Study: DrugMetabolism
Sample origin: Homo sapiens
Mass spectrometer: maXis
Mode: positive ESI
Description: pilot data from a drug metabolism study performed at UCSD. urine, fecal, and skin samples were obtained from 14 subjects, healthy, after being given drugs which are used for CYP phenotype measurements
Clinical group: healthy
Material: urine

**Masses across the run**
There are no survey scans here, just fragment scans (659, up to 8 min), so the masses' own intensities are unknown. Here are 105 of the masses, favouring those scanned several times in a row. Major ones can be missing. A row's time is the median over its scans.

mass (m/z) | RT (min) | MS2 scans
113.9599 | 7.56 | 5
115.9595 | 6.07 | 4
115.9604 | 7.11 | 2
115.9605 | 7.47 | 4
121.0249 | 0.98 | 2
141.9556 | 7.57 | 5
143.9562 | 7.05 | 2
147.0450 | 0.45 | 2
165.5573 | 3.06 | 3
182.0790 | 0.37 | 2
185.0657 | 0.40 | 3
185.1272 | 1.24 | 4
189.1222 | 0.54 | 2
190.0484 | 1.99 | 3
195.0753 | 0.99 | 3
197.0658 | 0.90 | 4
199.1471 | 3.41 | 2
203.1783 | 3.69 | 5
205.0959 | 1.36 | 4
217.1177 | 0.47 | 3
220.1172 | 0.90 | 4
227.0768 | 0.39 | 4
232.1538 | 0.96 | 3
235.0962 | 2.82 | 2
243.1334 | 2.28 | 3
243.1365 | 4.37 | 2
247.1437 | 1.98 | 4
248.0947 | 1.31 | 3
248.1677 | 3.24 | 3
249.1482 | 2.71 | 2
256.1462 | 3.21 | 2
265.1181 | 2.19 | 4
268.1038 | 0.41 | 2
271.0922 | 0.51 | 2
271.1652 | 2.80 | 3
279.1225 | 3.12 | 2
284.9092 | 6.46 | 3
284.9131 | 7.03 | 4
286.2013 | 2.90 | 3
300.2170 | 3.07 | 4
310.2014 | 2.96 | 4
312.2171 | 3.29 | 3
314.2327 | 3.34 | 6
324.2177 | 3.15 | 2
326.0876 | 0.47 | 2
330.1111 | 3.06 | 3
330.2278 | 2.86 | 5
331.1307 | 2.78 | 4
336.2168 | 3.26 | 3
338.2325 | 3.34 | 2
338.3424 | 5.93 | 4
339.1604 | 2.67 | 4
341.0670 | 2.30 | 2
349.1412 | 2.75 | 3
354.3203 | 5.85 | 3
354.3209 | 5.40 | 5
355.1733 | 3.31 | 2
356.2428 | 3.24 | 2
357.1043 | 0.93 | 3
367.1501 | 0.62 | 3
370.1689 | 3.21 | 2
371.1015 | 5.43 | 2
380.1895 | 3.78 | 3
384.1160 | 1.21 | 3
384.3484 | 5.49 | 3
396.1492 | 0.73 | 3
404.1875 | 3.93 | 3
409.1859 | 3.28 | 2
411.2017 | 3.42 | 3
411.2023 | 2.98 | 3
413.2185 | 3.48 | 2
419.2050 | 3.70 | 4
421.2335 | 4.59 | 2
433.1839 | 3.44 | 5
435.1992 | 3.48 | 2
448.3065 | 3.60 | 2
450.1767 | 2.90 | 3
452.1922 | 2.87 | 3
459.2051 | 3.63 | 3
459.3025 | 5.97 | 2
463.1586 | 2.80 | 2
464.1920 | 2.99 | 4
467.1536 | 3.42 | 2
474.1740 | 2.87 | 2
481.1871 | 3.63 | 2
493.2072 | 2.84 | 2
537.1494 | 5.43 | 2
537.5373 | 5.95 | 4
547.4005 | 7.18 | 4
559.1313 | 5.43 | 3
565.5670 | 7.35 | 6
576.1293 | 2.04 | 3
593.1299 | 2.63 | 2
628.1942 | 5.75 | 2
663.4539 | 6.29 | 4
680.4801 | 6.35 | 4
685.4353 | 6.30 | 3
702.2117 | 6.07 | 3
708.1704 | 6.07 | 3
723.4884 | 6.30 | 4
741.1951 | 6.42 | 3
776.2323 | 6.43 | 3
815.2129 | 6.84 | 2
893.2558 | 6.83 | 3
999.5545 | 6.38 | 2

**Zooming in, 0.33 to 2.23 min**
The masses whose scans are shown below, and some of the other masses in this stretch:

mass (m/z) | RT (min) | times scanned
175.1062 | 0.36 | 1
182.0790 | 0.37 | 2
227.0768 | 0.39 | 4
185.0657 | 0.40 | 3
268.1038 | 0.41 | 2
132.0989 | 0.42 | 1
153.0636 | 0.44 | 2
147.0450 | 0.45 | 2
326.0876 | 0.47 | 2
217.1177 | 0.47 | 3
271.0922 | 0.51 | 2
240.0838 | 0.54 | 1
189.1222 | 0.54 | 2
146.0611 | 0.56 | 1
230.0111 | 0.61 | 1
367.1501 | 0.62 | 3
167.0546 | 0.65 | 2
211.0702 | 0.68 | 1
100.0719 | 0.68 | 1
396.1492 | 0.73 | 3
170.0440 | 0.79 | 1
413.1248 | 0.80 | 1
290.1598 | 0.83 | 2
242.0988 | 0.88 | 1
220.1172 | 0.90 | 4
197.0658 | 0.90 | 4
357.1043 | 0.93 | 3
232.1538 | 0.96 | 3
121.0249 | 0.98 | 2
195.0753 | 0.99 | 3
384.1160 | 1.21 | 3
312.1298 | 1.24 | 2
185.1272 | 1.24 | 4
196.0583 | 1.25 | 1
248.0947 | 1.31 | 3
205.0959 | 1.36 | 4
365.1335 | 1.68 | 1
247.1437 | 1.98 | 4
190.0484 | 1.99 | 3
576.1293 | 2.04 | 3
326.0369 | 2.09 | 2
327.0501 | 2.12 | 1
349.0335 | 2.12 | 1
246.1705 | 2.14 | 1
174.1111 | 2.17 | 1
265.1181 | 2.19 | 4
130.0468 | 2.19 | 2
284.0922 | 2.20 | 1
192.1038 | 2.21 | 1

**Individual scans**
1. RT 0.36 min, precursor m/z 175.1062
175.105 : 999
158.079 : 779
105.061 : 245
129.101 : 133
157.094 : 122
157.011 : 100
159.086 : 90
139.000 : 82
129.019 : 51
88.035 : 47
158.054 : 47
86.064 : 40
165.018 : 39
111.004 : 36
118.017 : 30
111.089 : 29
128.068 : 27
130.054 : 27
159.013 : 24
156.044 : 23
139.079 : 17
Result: Ion formula probably C7H15N2O3+. A better scan would help confirm this.
Peak assignments: 129.101 C6H13N2O+ (loss of CH2O2) | 158.079 C7H12NO3+ (loss of NH3) | 175.105 C7H15N2O3+ (precursor)

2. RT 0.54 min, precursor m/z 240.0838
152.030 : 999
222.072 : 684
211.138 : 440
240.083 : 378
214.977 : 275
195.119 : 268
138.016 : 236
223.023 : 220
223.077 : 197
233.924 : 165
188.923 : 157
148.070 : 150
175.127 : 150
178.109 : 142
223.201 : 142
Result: Ion formula C9H15NNaO5+; adduct and structure open. This ion alone may not settle the call.

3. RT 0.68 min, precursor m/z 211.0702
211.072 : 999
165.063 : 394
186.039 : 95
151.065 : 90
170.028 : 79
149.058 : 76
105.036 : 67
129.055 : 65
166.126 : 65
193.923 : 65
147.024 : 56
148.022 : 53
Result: Ion formula C9H11N2O4+; adduct and structure open. A better scan would help confirm this.

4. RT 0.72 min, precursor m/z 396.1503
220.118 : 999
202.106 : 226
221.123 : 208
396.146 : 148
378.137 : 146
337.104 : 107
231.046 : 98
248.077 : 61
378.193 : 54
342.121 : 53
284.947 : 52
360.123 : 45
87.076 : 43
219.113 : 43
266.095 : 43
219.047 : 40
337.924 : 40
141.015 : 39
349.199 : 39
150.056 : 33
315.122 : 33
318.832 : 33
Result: Ion formula probably C16H22N5O7+.
Peak assignments: 219.113 C12H15N2O2+ | 220.118 C10H14N5O+ | 266.095 C8H16N3O7+ | 337.104 C15H17N2O7+ (loss of CH5N3) | 342.121 C16H16N5O4+ (loss of 3 H2O) | 378.137 C16H20N5O6+ (loss of H2O) | 396.146 C16H22N5O7+ (precursor)
Possible structures for C16H21N5O7 [M+H]+ (probability): CC(=CCNc1ncnc2nc[nH]c12)COC1OC(C(=O)O)C(O)C(O)C1O, p=43% | other, p=57%

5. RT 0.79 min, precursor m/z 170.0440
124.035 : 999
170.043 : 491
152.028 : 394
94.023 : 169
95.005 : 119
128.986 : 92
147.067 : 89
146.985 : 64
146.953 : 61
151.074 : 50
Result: Ion formula probably C7H8NO4+. A better scan would help confirm this.

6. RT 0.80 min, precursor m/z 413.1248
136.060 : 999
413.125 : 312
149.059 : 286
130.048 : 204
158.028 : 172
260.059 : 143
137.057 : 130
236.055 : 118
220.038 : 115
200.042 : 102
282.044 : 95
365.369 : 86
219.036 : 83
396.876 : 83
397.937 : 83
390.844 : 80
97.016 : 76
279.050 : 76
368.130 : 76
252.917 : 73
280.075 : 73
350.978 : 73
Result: Ion formula probably C15H21N6O6S+. A better scan would help confirm this.
Peak assignments: 130.048 C5H8NO3+ | 158.028 C6H8NO2S+ | 219.036 C5H7N4O6+ | 280.075 C12H14N3O3S+ | 413.125 C15H21N6O6S+ (precursor)
Possible structures for C15H20N6O6S [M+H]+ (probability): CC(=O)NC(CSCC1OC(n2cnc3c(N)ncnc32)C(O)C1O)C(=O)O (in silico), p=7% | CC(=O)OC1C(O)C(CSCC(N)C(=O)O)OC1n1cnc2c(N)ncnc21 (in silico), p=4% | other, p=89%

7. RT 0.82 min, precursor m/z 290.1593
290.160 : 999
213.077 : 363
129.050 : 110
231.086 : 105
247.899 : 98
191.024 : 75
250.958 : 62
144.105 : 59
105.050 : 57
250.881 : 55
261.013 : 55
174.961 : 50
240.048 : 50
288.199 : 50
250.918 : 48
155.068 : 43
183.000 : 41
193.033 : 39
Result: Ion formula probably C13H24NO6+.

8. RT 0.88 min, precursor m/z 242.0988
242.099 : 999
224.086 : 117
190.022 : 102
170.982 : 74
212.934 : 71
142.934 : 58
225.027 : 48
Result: Ion formula C9H17NNaO5+; adduct and structure open. This ion alone may not settle the call.

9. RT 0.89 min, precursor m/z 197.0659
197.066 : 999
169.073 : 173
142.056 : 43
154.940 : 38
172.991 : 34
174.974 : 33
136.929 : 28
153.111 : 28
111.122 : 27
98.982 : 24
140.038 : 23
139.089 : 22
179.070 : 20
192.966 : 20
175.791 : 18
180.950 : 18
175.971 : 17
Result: Ion formula C7H9N4O3+; adduct and structure open. A better scan would help confirm this.

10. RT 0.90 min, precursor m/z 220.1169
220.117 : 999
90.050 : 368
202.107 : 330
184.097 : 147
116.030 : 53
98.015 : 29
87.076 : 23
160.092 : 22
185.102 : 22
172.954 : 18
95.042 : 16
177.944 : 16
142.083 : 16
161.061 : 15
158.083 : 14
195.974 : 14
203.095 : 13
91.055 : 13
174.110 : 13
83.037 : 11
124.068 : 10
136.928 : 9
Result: Ion formula probably C9H18NO5+.
Peak assignments: 184.097 C9H14NO3+ (loss of 2 H2O) | 202.107 C9H16NO4+ (loss of H2O) | 220.117 C9H18NO5+ (precursor)

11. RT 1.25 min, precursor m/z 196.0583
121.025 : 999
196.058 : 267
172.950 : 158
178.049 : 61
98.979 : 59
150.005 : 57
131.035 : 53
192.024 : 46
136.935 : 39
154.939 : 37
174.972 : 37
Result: Ion formula C9H10NO4+; adduct and structure open. A better scan would help confirm this. Some main peaks are unassigned, so the spectrum may be mixed.

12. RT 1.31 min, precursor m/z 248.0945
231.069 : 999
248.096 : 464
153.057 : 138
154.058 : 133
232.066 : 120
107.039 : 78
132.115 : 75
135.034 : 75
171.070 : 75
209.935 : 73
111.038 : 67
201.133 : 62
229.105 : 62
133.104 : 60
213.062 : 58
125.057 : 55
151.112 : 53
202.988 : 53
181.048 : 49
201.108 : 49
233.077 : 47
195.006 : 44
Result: Ion formula probably C10H18NO4S+. A better scan would help confirm this.
Peak assignments: 133.104 C7H17S+ | 151.112 C10H15O+ (loss of H3NO3S) | 153.057 C5H13O3S+ (loss of C5H5NO) | 231.069 C10H15O4S+ (loss of NH3) | 248.096 C10H18NO4S+ (precursor)

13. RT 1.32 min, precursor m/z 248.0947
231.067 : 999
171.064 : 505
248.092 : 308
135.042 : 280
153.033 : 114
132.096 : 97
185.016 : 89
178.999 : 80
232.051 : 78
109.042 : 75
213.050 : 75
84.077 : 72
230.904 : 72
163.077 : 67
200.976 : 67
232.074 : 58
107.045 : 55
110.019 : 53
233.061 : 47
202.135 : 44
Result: Ion formula probably C10H18NO4S+. A better scan would help confirm this.
Peak assignments: 135.042 C8H7O2+ | 163.077 C7H15O2S+ (loss of C3H3NO2) | 171.064 C8H11O4+ (loss of C2H7NS) | 231.067 C10H15O4S+ (loss of NH3) | 248.092 C10H18NO4S+ (precursor)

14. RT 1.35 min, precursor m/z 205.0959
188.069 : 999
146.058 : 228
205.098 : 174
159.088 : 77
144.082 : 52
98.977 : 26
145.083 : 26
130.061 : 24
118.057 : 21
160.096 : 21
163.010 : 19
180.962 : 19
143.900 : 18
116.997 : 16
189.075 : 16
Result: [M+H]+ of C11H12N2O2, probably Tryptophan, NC(Cc1c[nH]c2ccccc12)C(=O)O. A better scan would help confirm this.
Peak assignments: 146.058 C9H8NO+ (loss of C2H5NO) | 188.069 C11H10NO2+ (loss of NH3) | 205.098 C11H13N2O2+ (precursor)
Possible structures for C11H12N2O2 [M+H]+ (probability): Tryptophan, NC(Cc1c[nH]c2ccccc12)C(=O)O, p=87% | other, p=13%

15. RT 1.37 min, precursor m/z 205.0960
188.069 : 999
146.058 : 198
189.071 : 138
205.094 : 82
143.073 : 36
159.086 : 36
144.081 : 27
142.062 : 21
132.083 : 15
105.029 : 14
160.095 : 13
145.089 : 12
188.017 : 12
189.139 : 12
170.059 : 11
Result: [M+H]+ of C11H12N2O2; best candidate, uncertain: Tryptophan, NC(Cc1c[nH]c2ccccc12)C(=O)O. A better scan would help confirm this.
Peak assignments: 146.058 C9H8NO+ (loss of C2H5NO) | 188.069 C11H10NO2+ (loss of NH3) | 205.094 C11H13N2O2+ (precursor)
Possible structures for C11H12N2O2 [M+H]+ (probability): Tryptophan, NC(Cc1c[nH]c2ccccc12)C(=O)O, p=70% | other, p=30%

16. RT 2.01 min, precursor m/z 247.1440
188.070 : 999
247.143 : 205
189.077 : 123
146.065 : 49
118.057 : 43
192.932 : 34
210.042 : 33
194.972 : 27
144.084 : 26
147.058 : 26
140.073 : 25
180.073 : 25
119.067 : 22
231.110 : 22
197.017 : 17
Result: Ion formula C14H19N2O2+; adduct and structure open. A better scan would help confirm this.
Peak assignments: 188.070 C11H10NO2+ (loss of C3H9N) | 247.143 C14H19N2O2+ (precursor)

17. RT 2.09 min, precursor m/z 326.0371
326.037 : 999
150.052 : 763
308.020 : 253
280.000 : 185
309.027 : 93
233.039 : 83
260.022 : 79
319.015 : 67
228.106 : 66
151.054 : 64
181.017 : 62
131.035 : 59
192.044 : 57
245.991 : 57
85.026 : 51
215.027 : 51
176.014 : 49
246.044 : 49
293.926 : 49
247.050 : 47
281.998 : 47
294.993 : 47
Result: [M+H]+ of C11H11N5O3S2; best candidate, uncertain: Urothion, CSc1c(C(O)CO)sc2nc3nc(N)[nH]c(=O)c3nc12. A better scan would help confirm this.
Peak assignments: 181.017 C6H5N4OS+ | 260.022 C10H6N5O2S+ | 281.998 C10H8N3O3S2+ (loss of CH4N2) | 294.993 C10H7N4O3S2+ (loss of CH5N) | 326.037 C11H12N5O3S2+ (precursor)
Possible structures for C11H11N5O3S2 [M+H]+ (probability): Urothion, CSc1c(C(O)CO)sc2nc3nc(N)[nH]c(=O)c3nc12, p=68% | other, p=32%

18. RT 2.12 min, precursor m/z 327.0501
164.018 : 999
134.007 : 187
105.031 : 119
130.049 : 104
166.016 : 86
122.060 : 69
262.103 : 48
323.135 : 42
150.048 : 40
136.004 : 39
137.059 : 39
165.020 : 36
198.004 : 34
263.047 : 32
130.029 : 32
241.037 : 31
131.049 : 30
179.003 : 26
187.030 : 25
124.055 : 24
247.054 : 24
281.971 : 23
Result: Ion C10H19N2O4S3+, likely [M+H]+ of C10H18N2O4S3; structure open.
Peak assignments: 105.031 C7H5O+ | 122.060 C7H8NO+ | 130.049 C5H8NO3+ | 164.018 C5H10NOS2+ | 166.016 C4H8NO4S+
Possible structures for C10H18N2O4S3 [M+H]+ (probability): CC(=O)NC(CSC(S)=NCCC[S+](C)[O-])C(=O)O, p=39% | other, p=61%

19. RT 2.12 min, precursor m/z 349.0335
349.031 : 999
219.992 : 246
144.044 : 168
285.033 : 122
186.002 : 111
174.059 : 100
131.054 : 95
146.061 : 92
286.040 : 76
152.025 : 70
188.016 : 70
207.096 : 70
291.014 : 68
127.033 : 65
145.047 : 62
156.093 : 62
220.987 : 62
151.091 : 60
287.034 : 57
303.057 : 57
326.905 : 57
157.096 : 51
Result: Appears at about the same time as scan 18, and the two masses fit one molecule, C10H18N2O4S3, as [M+H]+ there and [M+Na]+ here. That would make the ion C10H18N2NaO4S3+.
Peak assignments: 127.033 C5H7N2S+ | 146.061 C9H8NO+ | 151.091 C5H15N2OS+ | 157.096 C7H13N2O2+ | 219.992 C7H10NOS3+ | 220.987 C6H9N2OS3+ | 285.033 C9H14N2NaO3S2+ (loss of CH4OS) | 287.034 C10H16NaO4S2+ (loss of H2N2S) | 291.014 C9H16NaO3S3+ (loss of CH2N2O) | 349.031 C10H18N2NaO4S3+ (precursor)

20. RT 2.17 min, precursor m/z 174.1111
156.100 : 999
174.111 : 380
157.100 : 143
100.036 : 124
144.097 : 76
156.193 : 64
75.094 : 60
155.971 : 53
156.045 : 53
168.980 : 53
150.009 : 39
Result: Mass differences fit H2O to 156.100. Candidate ion formulas, none certain: C8H16NO3+ 0.81. If right, neutral C8H15NO3, [M+H]+. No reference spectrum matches.

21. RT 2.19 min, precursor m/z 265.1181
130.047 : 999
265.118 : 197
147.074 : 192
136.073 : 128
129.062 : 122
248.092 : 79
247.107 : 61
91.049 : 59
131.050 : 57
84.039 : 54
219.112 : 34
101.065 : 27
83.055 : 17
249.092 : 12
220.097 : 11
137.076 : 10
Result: Phenylacetylglutamine, NC(=O)CCC(NC(=O)Cc1ccccc1)C(=O)O; C13H16N2O4, [M+H]+. No standard was run. Some main peaks are unassigned, so the spectrum may be mixed.

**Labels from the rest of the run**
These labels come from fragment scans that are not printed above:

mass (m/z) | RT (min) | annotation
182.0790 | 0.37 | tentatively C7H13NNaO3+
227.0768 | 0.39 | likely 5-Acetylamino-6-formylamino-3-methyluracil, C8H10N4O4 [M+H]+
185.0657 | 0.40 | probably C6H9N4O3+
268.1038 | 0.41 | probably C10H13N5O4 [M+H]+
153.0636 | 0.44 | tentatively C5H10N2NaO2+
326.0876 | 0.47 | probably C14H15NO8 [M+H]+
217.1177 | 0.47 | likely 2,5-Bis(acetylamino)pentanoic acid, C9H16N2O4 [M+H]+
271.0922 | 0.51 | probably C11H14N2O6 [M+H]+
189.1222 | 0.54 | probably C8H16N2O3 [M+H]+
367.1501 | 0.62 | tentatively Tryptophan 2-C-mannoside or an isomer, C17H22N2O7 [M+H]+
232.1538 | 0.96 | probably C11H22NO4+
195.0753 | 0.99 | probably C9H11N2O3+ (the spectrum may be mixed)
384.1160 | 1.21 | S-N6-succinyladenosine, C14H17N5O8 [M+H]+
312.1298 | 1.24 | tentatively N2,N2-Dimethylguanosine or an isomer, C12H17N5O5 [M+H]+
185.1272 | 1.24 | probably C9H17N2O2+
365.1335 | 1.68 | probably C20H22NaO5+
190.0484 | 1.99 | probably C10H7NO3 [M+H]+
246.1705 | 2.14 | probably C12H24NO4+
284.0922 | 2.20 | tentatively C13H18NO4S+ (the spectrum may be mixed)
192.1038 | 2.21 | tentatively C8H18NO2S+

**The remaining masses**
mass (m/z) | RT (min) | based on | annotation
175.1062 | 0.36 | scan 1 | tentatively C7H15N2O3+
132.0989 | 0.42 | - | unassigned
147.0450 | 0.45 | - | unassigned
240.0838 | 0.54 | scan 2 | probably C9H15NNaO5+
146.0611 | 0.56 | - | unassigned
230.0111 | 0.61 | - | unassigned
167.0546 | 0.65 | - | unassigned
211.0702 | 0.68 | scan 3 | probably C9H11N2O4+
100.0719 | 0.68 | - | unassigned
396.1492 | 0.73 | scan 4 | tentatively C16H22N5O7+
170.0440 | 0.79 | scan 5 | tentatively C7H8NO4+
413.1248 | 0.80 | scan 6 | tentatively C15H21N6O6S+
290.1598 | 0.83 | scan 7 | tentatively C13H24NO6+
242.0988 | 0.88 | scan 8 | probably C9H17NNaO5+
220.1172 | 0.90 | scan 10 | tentatively C9H18NO5+
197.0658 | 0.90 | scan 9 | probably C7H9N4O3+
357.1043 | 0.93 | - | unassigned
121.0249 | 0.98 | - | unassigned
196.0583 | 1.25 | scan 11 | probably C9H10NO4+ (the spectrum may be mixed)
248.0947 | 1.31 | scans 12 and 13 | tentatively C10H18NO4S+
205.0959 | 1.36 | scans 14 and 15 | likely Tryptophan, C11H12N2O2 [M+H]+
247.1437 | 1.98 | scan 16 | probably C14H19N2O2+
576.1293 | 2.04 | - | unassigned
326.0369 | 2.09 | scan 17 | tentatively Urothion, C11H11N5O3S2 [M+H]+
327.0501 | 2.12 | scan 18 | probably C10H18N2O4S3 [M+H]+
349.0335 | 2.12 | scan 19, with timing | probably [M+Na]+ of the molecule that gives 327.0501 (C10H18N2O4S3)
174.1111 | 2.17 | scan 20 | unassigned
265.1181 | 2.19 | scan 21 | likely Phenylacetylglutamine, C13H16N2O4 [M+H]+ (the spectrum may be mixed)
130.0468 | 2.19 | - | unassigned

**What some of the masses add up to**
- At 2.12 min, 2 masses probably come from one molecule, C10H18N2O4S3: 327.0501 [M+H]+ and 349.0335 [M+Na]+.